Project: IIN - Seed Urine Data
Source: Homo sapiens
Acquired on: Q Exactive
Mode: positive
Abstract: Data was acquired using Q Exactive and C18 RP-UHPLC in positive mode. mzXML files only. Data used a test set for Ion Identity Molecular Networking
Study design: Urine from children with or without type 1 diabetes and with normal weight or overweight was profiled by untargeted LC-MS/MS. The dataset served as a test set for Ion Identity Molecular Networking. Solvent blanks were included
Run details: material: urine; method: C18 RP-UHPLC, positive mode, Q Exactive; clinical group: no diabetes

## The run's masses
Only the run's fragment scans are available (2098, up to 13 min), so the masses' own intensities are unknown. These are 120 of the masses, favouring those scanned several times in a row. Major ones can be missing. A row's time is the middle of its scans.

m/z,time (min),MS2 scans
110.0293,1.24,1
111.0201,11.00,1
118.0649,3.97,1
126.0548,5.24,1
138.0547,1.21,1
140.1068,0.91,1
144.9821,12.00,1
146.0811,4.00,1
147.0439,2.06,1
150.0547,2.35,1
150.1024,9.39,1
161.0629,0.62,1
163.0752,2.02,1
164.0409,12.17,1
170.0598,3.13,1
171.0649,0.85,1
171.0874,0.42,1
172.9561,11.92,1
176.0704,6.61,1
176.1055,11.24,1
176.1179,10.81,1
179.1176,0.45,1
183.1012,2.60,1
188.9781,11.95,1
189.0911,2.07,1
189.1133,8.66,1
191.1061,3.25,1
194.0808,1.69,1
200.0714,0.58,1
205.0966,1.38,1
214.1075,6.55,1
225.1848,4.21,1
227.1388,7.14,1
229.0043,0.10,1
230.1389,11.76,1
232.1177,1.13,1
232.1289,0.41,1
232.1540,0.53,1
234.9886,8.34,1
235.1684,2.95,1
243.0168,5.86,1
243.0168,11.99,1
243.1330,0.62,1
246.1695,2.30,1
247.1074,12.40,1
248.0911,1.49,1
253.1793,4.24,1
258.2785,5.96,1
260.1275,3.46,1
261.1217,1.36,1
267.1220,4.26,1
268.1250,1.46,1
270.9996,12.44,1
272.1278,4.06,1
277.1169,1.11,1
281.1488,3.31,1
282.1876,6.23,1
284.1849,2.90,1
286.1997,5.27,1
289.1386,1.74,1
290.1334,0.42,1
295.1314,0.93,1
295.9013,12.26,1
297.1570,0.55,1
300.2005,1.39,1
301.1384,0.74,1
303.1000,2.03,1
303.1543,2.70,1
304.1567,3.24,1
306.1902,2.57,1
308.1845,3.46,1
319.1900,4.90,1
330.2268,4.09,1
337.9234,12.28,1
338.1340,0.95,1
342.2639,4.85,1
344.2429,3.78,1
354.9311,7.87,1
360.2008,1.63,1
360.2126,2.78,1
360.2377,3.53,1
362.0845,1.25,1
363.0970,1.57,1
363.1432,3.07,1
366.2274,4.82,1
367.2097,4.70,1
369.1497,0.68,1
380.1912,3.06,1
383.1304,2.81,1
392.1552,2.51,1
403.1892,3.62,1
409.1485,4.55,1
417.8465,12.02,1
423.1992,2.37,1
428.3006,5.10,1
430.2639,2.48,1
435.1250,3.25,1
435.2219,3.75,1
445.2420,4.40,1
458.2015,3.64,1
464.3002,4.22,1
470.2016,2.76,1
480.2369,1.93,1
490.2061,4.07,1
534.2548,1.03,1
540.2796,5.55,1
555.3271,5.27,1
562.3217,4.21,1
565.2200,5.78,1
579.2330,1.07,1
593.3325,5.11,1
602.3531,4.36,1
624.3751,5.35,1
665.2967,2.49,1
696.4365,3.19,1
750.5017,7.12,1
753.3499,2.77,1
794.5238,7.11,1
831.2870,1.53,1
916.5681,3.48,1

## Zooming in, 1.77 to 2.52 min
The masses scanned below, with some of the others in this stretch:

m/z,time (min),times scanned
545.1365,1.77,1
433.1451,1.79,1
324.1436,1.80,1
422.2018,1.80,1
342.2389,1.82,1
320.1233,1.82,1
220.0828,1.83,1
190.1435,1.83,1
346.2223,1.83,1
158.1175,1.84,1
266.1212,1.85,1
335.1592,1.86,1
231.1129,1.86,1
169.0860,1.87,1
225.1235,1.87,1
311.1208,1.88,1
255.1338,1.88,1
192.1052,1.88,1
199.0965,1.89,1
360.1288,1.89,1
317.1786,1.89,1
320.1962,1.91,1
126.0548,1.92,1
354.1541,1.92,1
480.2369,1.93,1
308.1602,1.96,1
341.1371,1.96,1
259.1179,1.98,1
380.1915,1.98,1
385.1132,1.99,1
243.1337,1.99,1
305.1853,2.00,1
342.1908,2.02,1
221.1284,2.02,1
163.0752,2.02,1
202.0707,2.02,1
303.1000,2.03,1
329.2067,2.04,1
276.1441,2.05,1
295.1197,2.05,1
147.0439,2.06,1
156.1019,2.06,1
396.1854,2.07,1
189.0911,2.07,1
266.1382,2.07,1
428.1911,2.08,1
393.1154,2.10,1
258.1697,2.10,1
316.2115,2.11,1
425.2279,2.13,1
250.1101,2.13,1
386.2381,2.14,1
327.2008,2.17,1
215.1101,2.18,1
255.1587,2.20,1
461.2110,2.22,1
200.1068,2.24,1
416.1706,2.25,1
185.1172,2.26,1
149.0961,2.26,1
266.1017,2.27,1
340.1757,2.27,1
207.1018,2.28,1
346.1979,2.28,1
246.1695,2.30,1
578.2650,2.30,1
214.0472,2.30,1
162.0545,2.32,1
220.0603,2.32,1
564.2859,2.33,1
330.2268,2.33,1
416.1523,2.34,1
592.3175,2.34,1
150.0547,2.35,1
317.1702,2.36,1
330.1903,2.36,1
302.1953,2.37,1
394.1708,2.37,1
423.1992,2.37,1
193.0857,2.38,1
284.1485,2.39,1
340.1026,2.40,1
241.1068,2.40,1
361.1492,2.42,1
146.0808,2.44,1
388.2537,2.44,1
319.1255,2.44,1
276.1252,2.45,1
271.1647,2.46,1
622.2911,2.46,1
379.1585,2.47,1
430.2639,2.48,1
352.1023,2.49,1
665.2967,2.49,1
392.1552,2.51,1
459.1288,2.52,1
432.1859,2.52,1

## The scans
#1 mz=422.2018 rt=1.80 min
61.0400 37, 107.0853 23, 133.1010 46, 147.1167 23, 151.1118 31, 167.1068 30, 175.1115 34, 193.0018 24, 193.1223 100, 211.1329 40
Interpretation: Ion C18H32NO10+, likely [M+NH4]+ of C18H28O10; structure open. Confidence 0.95.
Peaks:
- 211.1329 C12H19O3+
- 193.1223 C12H17O2+
- 175.1115 C12H15O+
- 167.1068 C10H15O2+
- 151.1118 C10H15O+
- 147.1167 C11H15+
- 133.1010 C10H13+
- 107.0853 C8H11+

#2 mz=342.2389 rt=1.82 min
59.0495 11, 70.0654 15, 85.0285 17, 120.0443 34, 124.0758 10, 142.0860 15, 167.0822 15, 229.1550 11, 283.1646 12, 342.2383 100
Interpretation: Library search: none. Formula: undetermined. Losses from the precursor: C3H9N to 283.1646. Low-mass fragments fit 142.0860 C7H12NO2+, 124.0758 C7H10NO+, 85.0285 C4H5O2+, 70.0654 C4H8N+, 59.0495 C3H7O+. Commonly read as 70.0654 (proline immonium), though other structures fit.

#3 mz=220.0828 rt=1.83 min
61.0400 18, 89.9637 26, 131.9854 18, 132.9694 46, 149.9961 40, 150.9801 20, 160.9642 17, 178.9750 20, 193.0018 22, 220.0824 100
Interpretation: Ion formula probably C9H10N5O2+. This spectrum alone may not be enough to confirm it. Some main peaks are unassigned, so the spectrum may be mixed.

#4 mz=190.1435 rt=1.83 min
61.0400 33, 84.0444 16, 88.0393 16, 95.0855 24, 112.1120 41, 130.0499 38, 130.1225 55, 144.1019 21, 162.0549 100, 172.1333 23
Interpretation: Ion C9H20NO3+, likely [M+H]+ of C9H19NO3; structure open. Confidence 0.93. Likely class: Carboxylic acids and derivatives.
Peaks:
- 172.1333 C9H18NO2+ (loss of H2O)
- 144.1019 C7H14NO2+ (loss of C2H6O)
- 130.1225 C7H16NO+ (loss of C2H4O2)
- 112.1120 C7H14N+ (loss of C2H6O3)
- 95.0855 C7H11+
- 88.0393 C3H6NO2+
- 84.0444 C4H6NO+
Chance of each structure for C9H19NO3 [M+H]+:
- CCCCCC(O)C(N)CC(=O)O (in silico): 0.12
- CCCCC(O)CC(N)CC(=O)O (in silico): 0.05
- something else: 0.83

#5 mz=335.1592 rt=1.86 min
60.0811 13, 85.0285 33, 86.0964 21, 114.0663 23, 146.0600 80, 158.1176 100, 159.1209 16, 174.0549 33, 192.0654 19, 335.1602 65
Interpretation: Ion formula probably C17H23N2O5+. Confidence 0.50.
Peaks:
- 335.1602 C17H23N2O5+ (precursor)
- 192.0654 C10H10NO3+
- 174.0549 C10H8NO2+
- 158.1176 C8H16NO2+
- 146.0600 C9H8NO+
- 86.0964 C5H12N+
- 85.0285 C4H5O2+
- 60.0811 C3H10N+

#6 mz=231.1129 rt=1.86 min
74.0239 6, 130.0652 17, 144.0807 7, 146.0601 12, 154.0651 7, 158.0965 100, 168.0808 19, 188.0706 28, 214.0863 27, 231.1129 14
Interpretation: Putatively Tetrahydroharman-3-carboxylic acid (C13H14N2O2, [M+H]+): CC1NC(C(=O)O)Cc2c1[nH]c1ccccc21.
Peaks:
- 231.1129 C13H15N2O2+ (precursor)
- 214.0863 C13H12NO2+ (loss of NH3)
- 188.0706 C11H10NO2+ (loss of C2H5N)
- 168.0808 C12H10N+ (loss of CH5NO2)
- 158.0965 C11H12N+ (loss of C2H3NO2)
- 154.0651 C11H8N+ (loss of C2H7NO2)
- 146.0601 C9H8NO+ (loss of C4H7NO)
- 144.0807 C10H10N+ (loss of C3H5NO2)
- 130.0652 C9H8N+ indolylmethyl (quinolinium)
- 74.0239 C2H4NO2+

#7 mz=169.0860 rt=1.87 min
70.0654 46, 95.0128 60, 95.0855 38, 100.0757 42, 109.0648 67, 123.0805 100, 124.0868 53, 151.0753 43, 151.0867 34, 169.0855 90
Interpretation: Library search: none. Formula: undetermined. Losses from the precursor: H2O to 151.0753, CH2O2 to 123.0805, C2H4O2 to 109.0648, C2H2O3 to 95.0855. Low-mass fragments fit 124.0868 C6H10N3+, 123.0805 C8H11O+, 109.0648 C7H9O+, 100.0757 C5H10NO+, 95.0855 C7H11+, 95.0128 C5H3O2+.

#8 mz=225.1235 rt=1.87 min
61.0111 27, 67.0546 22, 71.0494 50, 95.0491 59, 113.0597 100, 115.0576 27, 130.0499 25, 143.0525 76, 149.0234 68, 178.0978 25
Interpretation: Ion formula probably C11H17N2O3+. Confidence 0.77.
Peaks:
- 130.0499 C5H8NO3+ (loss of C6H9N)
- 113.0597 C6H9O2+
- 95.0491 C6H7O+
- 71.0494 C4H7O+
- 67.0546 C5H7+

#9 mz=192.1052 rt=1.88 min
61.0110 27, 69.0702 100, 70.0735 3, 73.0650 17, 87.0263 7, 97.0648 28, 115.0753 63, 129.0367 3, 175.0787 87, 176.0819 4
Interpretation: Ion formula C8H18NO2S+; adduct and structure open. Confidence 1.00.
Peaks:
- 175.0787 C8H15O2S+ (loss of NH3)
- 115.0753 C6H11O2+ (loss of C2H7NS)
- 97.0648 C6H9O+
- 87.0263 C4H7S+
- 73.0650 C4H9O+
- 69.0702 C5H9+
- 61.0110 C2H5S+

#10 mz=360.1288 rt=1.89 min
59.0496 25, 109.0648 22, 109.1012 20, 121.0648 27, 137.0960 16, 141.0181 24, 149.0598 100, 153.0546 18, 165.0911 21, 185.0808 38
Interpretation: Ion formula C15H22NO9+; adduct and structure open. Confidence 0.94. Likely class: Organooxygen compounds.
Peaks:
- 185.0808 C9H13O4+
- 165.0911 C10H13O2+
- 153.0546 C8H9O3+
- 149.0598 C9H9O2+
- 141.0181 C6H5O4+
- 137.0960 C9H13O+
- 121.0648 C8H9O+
- 109.1012 C8H13+
- 109.0648 C7H9O+
- 59.0496 C3H7O+

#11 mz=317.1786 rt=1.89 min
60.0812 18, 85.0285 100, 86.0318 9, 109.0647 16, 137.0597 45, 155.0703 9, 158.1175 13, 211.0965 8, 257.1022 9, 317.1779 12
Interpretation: A weak lead: CAR 8:2;O2, C15H25NO6, [M+H]+. What was isolated is the M+1 isotope of that ion. Confidence 0.51.

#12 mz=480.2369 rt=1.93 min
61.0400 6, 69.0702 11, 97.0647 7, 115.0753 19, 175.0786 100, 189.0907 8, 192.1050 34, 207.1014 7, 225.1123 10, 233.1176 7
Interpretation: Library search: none. Formula: undetermined. Low-mass fragments fit 115.0753 C6H11O2+, 97.0647 C6H9O+, 69.0702 C5H9+.

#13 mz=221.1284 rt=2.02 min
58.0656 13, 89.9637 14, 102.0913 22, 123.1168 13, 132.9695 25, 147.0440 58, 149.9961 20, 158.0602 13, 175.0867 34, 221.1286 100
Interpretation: Ion C12H17N2O2+, likely [M+H]+ of C12H16N2O2; structure open. Confidence 0.74.
Peaks:
- 221.1286 C12H17N2O2+ (precursor)
- 175.0867 C10H11N2O+ (loss of C2H6O)
- 158.0602 C10H8NO+
- 147.0440 C9H7O2+ (loss of C3H10N2)
- 123.1168 C9H15+ (loss of C3H2N2O2)
- 102.0913 C5H12NO+
- 58.0656 C3H8N+
Chance of each structure for C12H16N2O2 [M+H]+:
- N-(3-aminopropyl)-3-(4-hydroxyphenyl)prop-2-enimidic acid, NCCCNC(=O)C=Cc1ccc(O)cc1: 0.32
- something else: 0.68

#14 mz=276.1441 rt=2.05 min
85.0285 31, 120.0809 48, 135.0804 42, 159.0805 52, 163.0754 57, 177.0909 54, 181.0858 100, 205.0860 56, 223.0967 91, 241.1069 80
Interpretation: Ion formula probably C12H22NO6+. Confidence 0.56.
Peaks:
- 241.1069 C12H17O5+ (loss of H2O + NH3)
- 223.0967 C12H15O4+ (loss of 2 H2O + NH3)
- 205.0860 C12H13O3+
- 181.0858 C10H13O3+
- 177.0909 C11H13O2+
- 163.0754 C10H11O2+
- 159.0805 C11H11O+
- 135.0804 C9H11O+
- 120.0809 C8H10N+
- 85.0285 C4H5O2+

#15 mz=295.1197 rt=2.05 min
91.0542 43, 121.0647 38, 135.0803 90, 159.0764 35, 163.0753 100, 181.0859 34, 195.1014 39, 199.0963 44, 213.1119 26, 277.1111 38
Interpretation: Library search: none. Formula: undetermined. Low-mass fragments fit 135.0803 C9H11O+, 121.0647 C8H9O+, 91.0542 C7H7+. Commonly read as 91.0542 (benzyl or tropylium), though other structures fit.

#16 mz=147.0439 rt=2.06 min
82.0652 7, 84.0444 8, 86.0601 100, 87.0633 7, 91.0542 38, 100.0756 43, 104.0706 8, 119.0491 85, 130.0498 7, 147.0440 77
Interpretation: Ion formula C9H7O2+; adduct and structure open. May be an in-source fragment.

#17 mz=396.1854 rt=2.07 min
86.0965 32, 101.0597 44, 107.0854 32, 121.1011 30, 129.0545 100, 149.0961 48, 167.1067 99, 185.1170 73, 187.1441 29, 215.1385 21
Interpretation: Ion formula probably C16H30NO10+. Confidence 0.60.
Peaks:
- 185.1170 C10H17O3+
- 167.1067 C10H15O2+
- 149.0961 C10H13O+
- 129.0545 C6H9O3+
- 121.1011 C9H13+
- 107.0854 C8H11+
- 101.0597 C5H9O2+

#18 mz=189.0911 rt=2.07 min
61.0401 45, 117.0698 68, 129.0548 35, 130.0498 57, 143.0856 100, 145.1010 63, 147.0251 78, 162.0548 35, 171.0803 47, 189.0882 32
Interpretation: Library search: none. Formula: undetermined. Losses from the precursor: H2O to 171.0803, CO2 to 145.1010, CH2O2 to 143.0856. Low-mass fragments fit 145.1010 C11H13+, 143.0856 C11H11+, 117.0698 C9H9+.

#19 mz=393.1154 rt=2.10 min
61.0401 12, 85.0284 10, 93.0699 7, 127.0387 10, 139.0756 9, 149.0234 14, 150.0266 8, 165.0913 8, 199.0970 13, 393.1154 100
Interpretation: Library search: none. Tentative formulas, best first: C14H21N2O11+, score 0.09. Low-mass fragments fit 165.0913 C10H13O2+, 139.0756 C8H11O2+, 93.0699 C7H9+, 85.0284 C4H5O2+.

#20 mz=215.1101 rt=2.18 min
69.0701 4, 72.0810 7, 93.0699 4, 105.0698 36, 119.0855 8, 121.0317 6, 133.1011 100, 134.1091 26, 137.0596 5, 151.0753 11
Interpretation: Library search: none. Tentative formulas, best first: C11H19O2S+, score 0.50. Assuming C11H19O2S+: assigned product ions: 151.0753 C9H11O2+, 137.0596 C8H9O2+, 133.1011 C10H13+, 121.0317 C4H9O2S+, 119.0855 C9H11+, 105.0698 C8H9+.

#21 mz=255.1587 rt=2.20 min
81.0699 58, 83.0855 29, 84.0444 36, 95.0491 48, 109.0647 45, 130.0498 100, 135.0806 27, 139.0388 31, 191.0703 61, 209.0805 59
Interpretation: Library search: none. Formula: undetermined. Low-mass fragments fit 139.0388 C7H7O3+, 135.0806 C9H11O+, 109.0647 C7H9O+, 95.0491 C6H7O+, 83.0855 C6H11+, 81.0699 C6H9+.

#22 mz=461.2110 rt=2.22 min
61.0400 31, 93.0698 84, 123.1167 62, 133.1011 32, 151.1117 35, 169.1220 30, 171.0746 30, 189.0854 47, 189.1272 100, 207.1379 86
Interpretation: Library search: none. Formula: undetermined. Low-mass fragments fit 151.1117 C10H15O+, 133.1011 C10H13+, 123.1167 C9H15+, 93.0698 C7H9+.

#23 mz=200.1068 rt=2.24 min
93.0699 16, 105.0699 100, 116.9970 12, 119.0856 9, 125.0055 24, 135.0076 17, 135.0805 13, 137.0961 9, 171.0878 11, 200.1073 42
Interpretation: Ion formula probably C13H14NO+. Confidence 0.84.
Peaks:
- 200.1073 C13H14NO+ (precursor)
- 135.0805 C9H11O+ (loss of C4H3N)
- 119.0856 C9H11+ (loss of C4H3NO)
- 105.0699 C8H9+ (loss of C5H5NO)
- 93.0699 C7H9+

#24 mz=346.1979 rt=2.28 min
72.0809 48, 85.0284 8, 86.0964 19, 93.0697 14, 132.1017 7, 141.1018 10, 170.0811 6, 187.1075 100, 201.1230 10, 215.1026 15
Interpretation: [M+H]+ of C15H27N3O6; a weak lead is Asp-Val-Leu, CC(C)CC(NC(=O)C(NC(=O)C(N)CC(=O)O)C(C)C)C(=O)O or something close to it. Confidence 0.51.
Peaks:
- 215.1026 C9H15N2O4+
- 201.1230 C9H17N2O3+
- 187.1075 C8H15N2O3+
- 170.0811 C8H12NO3+
- 141.1018 C7H13N2O+
- 132.1017 C6H14NO2+
- 93.0697 C7H9+
- 86.0964 C5H12N+
- 85.0284 C4H5O2+
- 72.0809 C4H10N+

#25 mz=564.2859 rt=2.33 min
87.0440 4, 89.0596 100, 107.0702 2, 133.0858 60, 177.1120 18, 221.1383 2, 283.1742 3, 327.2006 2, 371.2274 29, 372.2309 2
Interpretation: Ion C22H46NO15+, likely [M+NH4]+ of C22H42O15; structure open. Confidence 0.99.
Peaks:
- 371.2274 C16H35O9+
- 177.1120 C8H17O4+
- 133.0858 C6H13O3+
- 89.0596 C4H9O2+
Chance of each structure for C22H42O15 [M+NH4]+:
- O=C(O)C1OC(OCCOCCOCCOCCOCCOCCOCCOCCO)C(O)C(O)C1O (in silico): 0.16
- something else: 0.84

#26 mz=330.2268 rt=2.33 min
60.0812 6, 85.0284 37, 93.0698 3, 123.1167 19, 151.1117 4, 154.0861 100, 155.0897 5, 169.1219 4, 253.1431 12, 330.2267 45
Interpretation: Ion formula C17H32NO5+; adduct and structure open. Confidence 0.95.
Peaks:
- 330.2267 C17H32NO5+ (precursor)
- 253.1431 C14H21O4+
- 154.0861 C8H12NO2+
- 123.1167 C9H15+
- 85.0284 C4H5O2+
- 60.0812 C3H10N+

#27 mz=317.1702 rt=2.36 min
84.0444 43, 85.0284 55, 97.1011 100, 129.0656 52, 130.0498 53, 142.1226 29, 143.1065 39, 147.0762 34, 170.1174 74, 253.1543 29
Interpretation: Ion C14H25N2O6+, likely [M+H]+ of C14H24N2O6; structure open. Confidence 1.00. Likely class: Carboxylic acids and derivatives.
Peaks:
- 253.1543 C13H21N2O3+ (loss of CH2O2 + H2O)
- 170.1174 C9H16NO2+
- 147.0762 C5H11N2O3+
- 143.1065 C8H15O2+
- 142.1226 C8H16NO+
- 130.0498 C5H8NO3+
- 129.0656 C5H9N2O2+
- 97.1011 C7H13+
- 85.0284 C4H5O2+
- 84.0444 C4H6NO+

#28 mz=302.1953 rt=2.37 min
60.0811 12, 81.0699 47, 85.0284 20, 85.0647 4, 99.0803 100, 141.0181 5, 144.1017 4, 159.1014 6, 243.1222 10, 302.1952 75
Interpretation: Ion C15H28NO5+, likely [M+H]+ of C15H27NO5; structure open. Confidence 0.92.
Peaks:
- 302.1952 C15H28NO5+ (precursor)
- 243.1222 C12H19O5+ (loss of C3H9N)
- 159.1014 C8H15O3+
- 144.1017 C7H14NO2+
- 141.0181 C6H5O4+
- 99.0803 C6H11O+
- 85.0647 C5H9O+
- 85.0284 C4H5O2+
- 81.0699 C6H9+
- 60.0811 C3H10N+
Chance of each structure for C15H27NO5 [M+H]+:
- CC1CCCC(CC(=O)OC(CC(=O)[O-])C[N+](C)(C)C)O1 (in silico): 0.12
- CCC1CCC(CC(=O)OC(CC(=O)[O-])C[N+](C)(C)C)O1 (in silico): 0.03
- something else: 0.85

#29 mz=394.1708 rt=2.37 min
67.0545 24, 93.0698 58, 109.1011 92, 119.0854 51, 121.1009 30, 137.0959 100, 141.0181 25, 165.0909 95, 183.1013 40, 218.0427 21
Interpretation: Ion C16H28NO10+, likely [M+NH4]+ of C16H24O10; structure open. Confidence 0.98.
Peaks:
- 218.0427 C8H10O7+•
- 183.1013 C10H15O3+
- 165.0909 C10H13O2+
- 141.0181 C6H5O4+
- 137.0959 C9H13O+
- 121.1009 C9H13+
- 119.0854 C9H11+
- 109.1011 C8H13+
- 93.0698 C7H9+
- 67.0545 C5H7+

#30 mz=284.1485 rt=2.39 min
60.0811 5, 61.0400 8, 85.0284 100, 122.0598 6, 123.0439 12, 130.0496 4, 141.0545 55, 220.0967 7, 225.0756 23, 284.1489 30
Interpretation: Best formula C14H21NO5 as [M+H]+; not identified further.
Peaks:
- 284.1489 C14H22NO5+ (precursor)
- 225.0756 C11H13O5+ (loss of C3H9N)
- 220.0967 C12H14NO3+
- 141.0545 C7H9O3+
- 123.0439 C7H7O2+
- 122.0598 C7H8NO+
- 85.0284 C4H5O2+
- 60.0811 C3H10N+

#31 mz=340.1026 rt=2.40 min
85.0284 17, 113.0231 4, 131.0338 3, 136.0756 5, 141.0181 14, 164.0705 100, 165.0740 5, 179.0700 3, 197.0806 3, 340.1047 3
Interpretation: Ion C15H18NO8+, likely [M+H]+ of C15H17NO8; structure open. Confidence 0.97.
Peaks:
- 340.1047 C15H18NO8+ (precursor)
- 164.0705 C9H10NO2+
- 141.0181 C6H5O4+
- 136.0756 C8H10NO+
- 85.0284 C4H5O2+
Chance of each structure for C15H17NO8 [M+H]+:
- O=C1CCc2cc(OC3OC(C(=O)O)C(O)C(O)C3O)ccc2N1: 0.29
- C=CC(=O)Nc1ccc(OC2OC(C(=O)O)C(O)C(O)C2O)cc1: 0.04
- 5-Hydroxy-6-methoxyindole glucuronide, COc1cc2[nH]ccc2cc1OC1OC(C(=O)O)C(O)C(O)C1O: 0.04
- something else: 0.63

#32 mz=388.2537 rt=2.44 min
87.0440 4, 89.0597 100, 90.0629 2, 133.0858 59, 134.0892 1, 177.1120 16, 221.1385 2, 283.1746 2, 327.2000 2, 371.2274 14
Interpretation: Best structure, with high confidence: Octaethylene glycol, OCCOCCOCCOCCOCCOCCOCCOCCO (C16H34O9, [M+NH4]+). Confidence 0.90. Likely class: Organooxygen compounds.
Peaks:
- 371.2274 C16H35O9+ (loss of NH3)
- 177.1120 C8H17O4+ (piece *CCOCCOCCOCCO)
- 133.0858 C6H13O3+ (piece *CCOCCOCCO)
- 89.0597 C4H9O2+ (piece *CCOCCO)
Chance of each structure for C16H34O9 [M+NH4]+:
- Octaethylene glycol, OCCOCCOCCOCCOCCOCCOCCOCCO: 0.90
- something else: 0.10

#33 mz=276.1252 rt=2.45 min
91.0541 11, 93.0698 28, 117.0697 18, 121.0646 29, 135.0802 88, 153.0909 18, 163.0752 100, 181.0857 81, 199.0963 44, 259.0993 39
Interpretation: Ion C12H22NO4S+, likely [M+NH4]+ of C12H18O4S; structure open. Confidence 0.93.
Peaks:
- 259.0993 C12H19O4S+ (loss of NH3)
- 199.0963 C10H15O4+ (loss of C2H7NS)
- 181.0857 C10H13O3+
- 163.0752 C10H11O2+
- 153.0909 C9H13O2+
- 135.0802 C9H11O+
- 121.0646 C8H9O+
- 117.0697 C9H9+
- 93.0698 C7H9+
- 91.0541 C7H7+

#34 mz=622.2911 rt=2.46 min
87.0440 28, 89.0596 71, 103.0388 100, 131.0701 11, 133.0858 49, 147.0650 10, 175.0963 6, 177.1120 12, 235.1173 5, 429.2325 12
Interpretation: Ion C24H48NO17+, likely [M+NH4]+ of C24H44O17; structure open. Confidence 0.97.
Peaks:
- 429.2325 C18H37O11+
- 235.1173 C10H19O6+
- 177.1120 C8H17O4+
- 175.0963 C8H15O4+
- 147.0650 C6H11O4+
- 133.0858 C6H13O3+
- 131.0701 C6H11O3+
- 103.0388 C4H7O3+
- 89.0596 C4H9O2+
- 87.0440 C4H7O2+
Chance of each structure for C24H44O17 [M+NH4]+:
- O=C(COCCOCCOCCOCCOCCOCCOCCOCCO)OC1OC(C(=O)O)C(O)C(O)C1O (in silico): 0.14
- something else: 0.86

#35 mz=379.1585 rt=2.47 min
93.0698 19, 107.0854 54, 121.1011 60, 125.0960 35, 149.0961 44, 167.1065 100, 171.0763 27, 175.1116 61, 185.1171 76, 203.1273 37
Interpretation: Ion C16H27O10+, likely [M+H]+ of C16H26O10; structure open. Confidence 0.94.
Peaks:
- 203.1273 C10H19O4+
- 185.1171 C10H17O3+
- 175.1116 C12H15O+
- 167.1065 C10H15O2+
- 149.0961 C10H13O+
- 125.0960 C8H13O+
- 121.1011 C9H13+
- 107.0854 C8H11+
- 93.0698 C7H9+

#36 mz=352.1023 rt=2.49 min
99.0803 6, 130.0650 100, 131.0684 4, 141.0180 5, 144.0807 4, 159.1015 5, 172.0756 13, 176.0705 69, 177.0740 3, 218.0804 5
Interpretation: Ion formula C16H18NO8+; adduct and structure open. Confidence 1.00.
Peaks:
- 218.0804 C12H12NO3+
- 176.0705 C10H10NO2+
- 172.0756 C11H10NO+
- 144.0807 C10H10N+
- 141.0180 C6H5O4+
- 130.0650 C9H8N+
- 99.0803 C6H11O+

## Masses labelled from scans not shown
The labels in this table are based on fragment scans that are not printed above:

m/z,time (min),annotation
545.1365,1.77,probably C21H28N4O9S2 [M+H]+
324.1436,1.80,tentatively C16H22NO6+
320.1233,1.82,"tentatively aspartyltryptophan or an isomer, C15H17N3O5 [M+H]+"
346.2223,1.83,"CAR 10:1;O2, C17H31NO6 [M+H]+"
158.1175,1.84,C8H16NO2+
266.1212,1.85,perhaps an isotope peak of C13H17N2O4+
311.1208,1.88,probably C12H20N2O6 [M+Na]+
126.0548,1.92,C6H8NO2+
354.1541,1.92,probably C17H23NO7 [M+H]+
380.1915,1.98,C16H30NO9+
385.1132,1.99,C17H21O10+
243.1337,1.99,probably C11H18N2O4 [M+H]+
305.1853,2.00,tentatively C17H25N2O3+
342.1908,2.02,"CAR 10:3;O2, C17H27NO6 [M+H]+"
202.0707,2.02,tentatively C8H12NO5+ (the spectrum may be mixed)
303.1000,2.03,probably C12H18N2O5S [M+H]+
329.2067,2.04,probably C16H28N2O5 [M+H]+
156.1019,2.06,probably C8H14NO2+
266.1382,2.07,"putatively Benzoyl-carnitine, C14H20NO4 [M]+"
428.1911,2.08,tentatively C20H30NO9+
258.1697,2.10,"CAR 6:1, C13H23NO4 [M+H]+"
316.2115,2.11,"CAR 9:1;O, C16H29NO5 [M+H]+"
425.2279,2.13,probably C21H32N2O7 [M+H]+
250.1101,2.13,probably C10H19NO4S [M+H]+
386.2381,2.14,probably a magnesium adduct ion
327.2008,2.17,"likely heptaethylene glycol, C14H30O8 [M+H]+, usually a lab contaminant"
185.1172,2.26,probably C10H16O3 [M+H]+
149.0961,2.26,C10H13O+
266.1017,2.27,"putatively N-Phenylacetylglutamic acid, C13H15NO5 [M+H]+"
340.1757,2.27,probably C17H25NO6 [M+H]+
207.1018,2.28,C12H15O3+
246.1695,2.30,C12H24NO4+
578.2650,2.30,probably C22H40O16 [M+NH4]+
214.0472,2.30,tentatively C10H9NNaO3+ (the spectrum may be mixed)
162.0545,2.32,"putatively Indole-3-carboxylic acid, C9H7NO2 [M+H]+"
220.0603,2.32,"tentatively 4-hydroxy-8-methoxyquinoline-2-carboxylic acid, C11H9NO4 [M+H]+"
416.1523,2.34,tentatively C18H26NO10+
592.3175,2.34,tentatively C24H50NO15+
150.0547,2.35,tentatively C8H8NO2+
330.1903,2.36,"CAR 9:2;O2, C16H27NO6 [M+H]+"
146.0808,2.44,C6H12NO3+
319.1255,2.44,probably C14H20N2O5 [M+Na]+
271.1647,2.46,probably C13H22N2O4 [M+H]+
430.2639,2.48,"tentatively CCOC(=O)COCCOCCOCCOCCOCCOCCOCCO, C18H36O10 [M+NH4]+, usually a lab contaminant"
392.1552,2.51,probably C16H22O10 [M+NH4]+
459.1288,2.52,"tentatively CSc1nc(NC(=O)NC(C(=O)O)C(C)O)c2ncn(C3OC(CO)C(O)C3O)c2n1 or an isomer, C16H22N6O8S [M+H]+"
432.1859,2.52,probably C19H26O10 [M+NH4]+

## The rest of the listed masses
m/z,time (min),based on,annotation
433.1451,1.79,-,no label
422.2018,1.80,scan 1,probably C18H28O10 [M+NH4]+
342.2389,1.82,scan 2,no label
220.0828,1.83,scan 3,tentatively C9H10N5O2+ (the spectrum may be mixed)
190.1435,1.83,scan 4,probably C9H19NO3 [M+H]+
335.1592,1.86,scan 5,tentatively C17H23N2O5+
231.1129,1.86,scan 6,"putatively Tetrahydroharman-3-carboxylic acid, C13H14N2O2 [M+H]+"
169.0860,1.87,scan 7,no label
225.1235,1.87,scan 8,tentatively C11H17N2O3+
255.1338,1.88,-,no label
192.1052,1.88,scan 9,C8H18NO2S+
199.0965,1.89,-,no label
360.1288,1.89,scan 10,C15H22NO9+
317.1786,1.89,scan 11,perhaps an isotope peak of C15H26NO6+
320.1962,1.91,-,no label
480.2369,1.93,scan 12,no label
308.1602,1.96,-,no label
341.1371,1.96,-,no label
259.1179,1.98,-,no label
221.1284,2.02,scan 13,probably C12H16N2O2 [M+H]+
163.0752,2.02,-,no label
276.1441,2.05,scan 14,tentatively C12H22NO6+
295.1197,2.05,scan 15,no label
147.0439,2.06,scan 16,probably C9H7O2+
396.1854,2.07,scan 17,tentatively C16H30NO10+
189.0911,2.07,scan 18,no label
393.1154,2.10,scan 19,no label
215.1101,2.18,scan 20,no label
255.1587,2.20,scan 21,no label
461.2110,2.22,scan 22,no label
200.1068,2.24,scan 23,tentatively C13H14NO+
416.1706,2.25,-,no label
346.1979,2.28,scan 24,"tentatively Asp-Val-Leu or an isomer, C15H27N3O6 [M+H]+"
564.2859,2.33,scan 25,probably C22H42O15 [M+NH4]+
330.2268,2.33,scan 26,C17H32NO5+
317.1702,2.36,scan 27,probably C14H24N2O6 [M+H]+
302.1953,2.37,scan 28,probably C15H27NO5 [M+H]+
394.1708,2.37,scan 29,probably C16H24O10 [M+NH4]+
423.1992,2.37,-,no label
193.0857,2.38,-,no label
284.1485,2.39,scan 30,probably C14H21NO5 [M+H]+
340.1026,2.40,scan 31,probably C15H17NO8 [M+H]+
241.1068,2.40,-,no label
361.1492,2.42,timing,probably [M+H-H2O]+ of the molecule that gives 379.1585 (C16H26O10)
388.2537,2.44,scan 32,"Octaethylene glycol, C16H34O9 [M+NH4]+, usually a lab contaminant"
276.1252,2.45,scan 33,probably C12H18O4S [M+NH4]+
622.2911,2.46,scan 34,probably C24H44O17 [M+NH4]+
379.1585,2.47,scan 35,probably C16H26O10 [M+H]+
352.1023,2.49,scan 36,C16H18NO8+
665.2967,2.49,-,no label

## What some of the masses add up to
- At 2.47 min, 2 masses probably come from one molecule, C16H26O10: 379.1585 [M+H]+ and 361.1492 [M+H-H2O]+.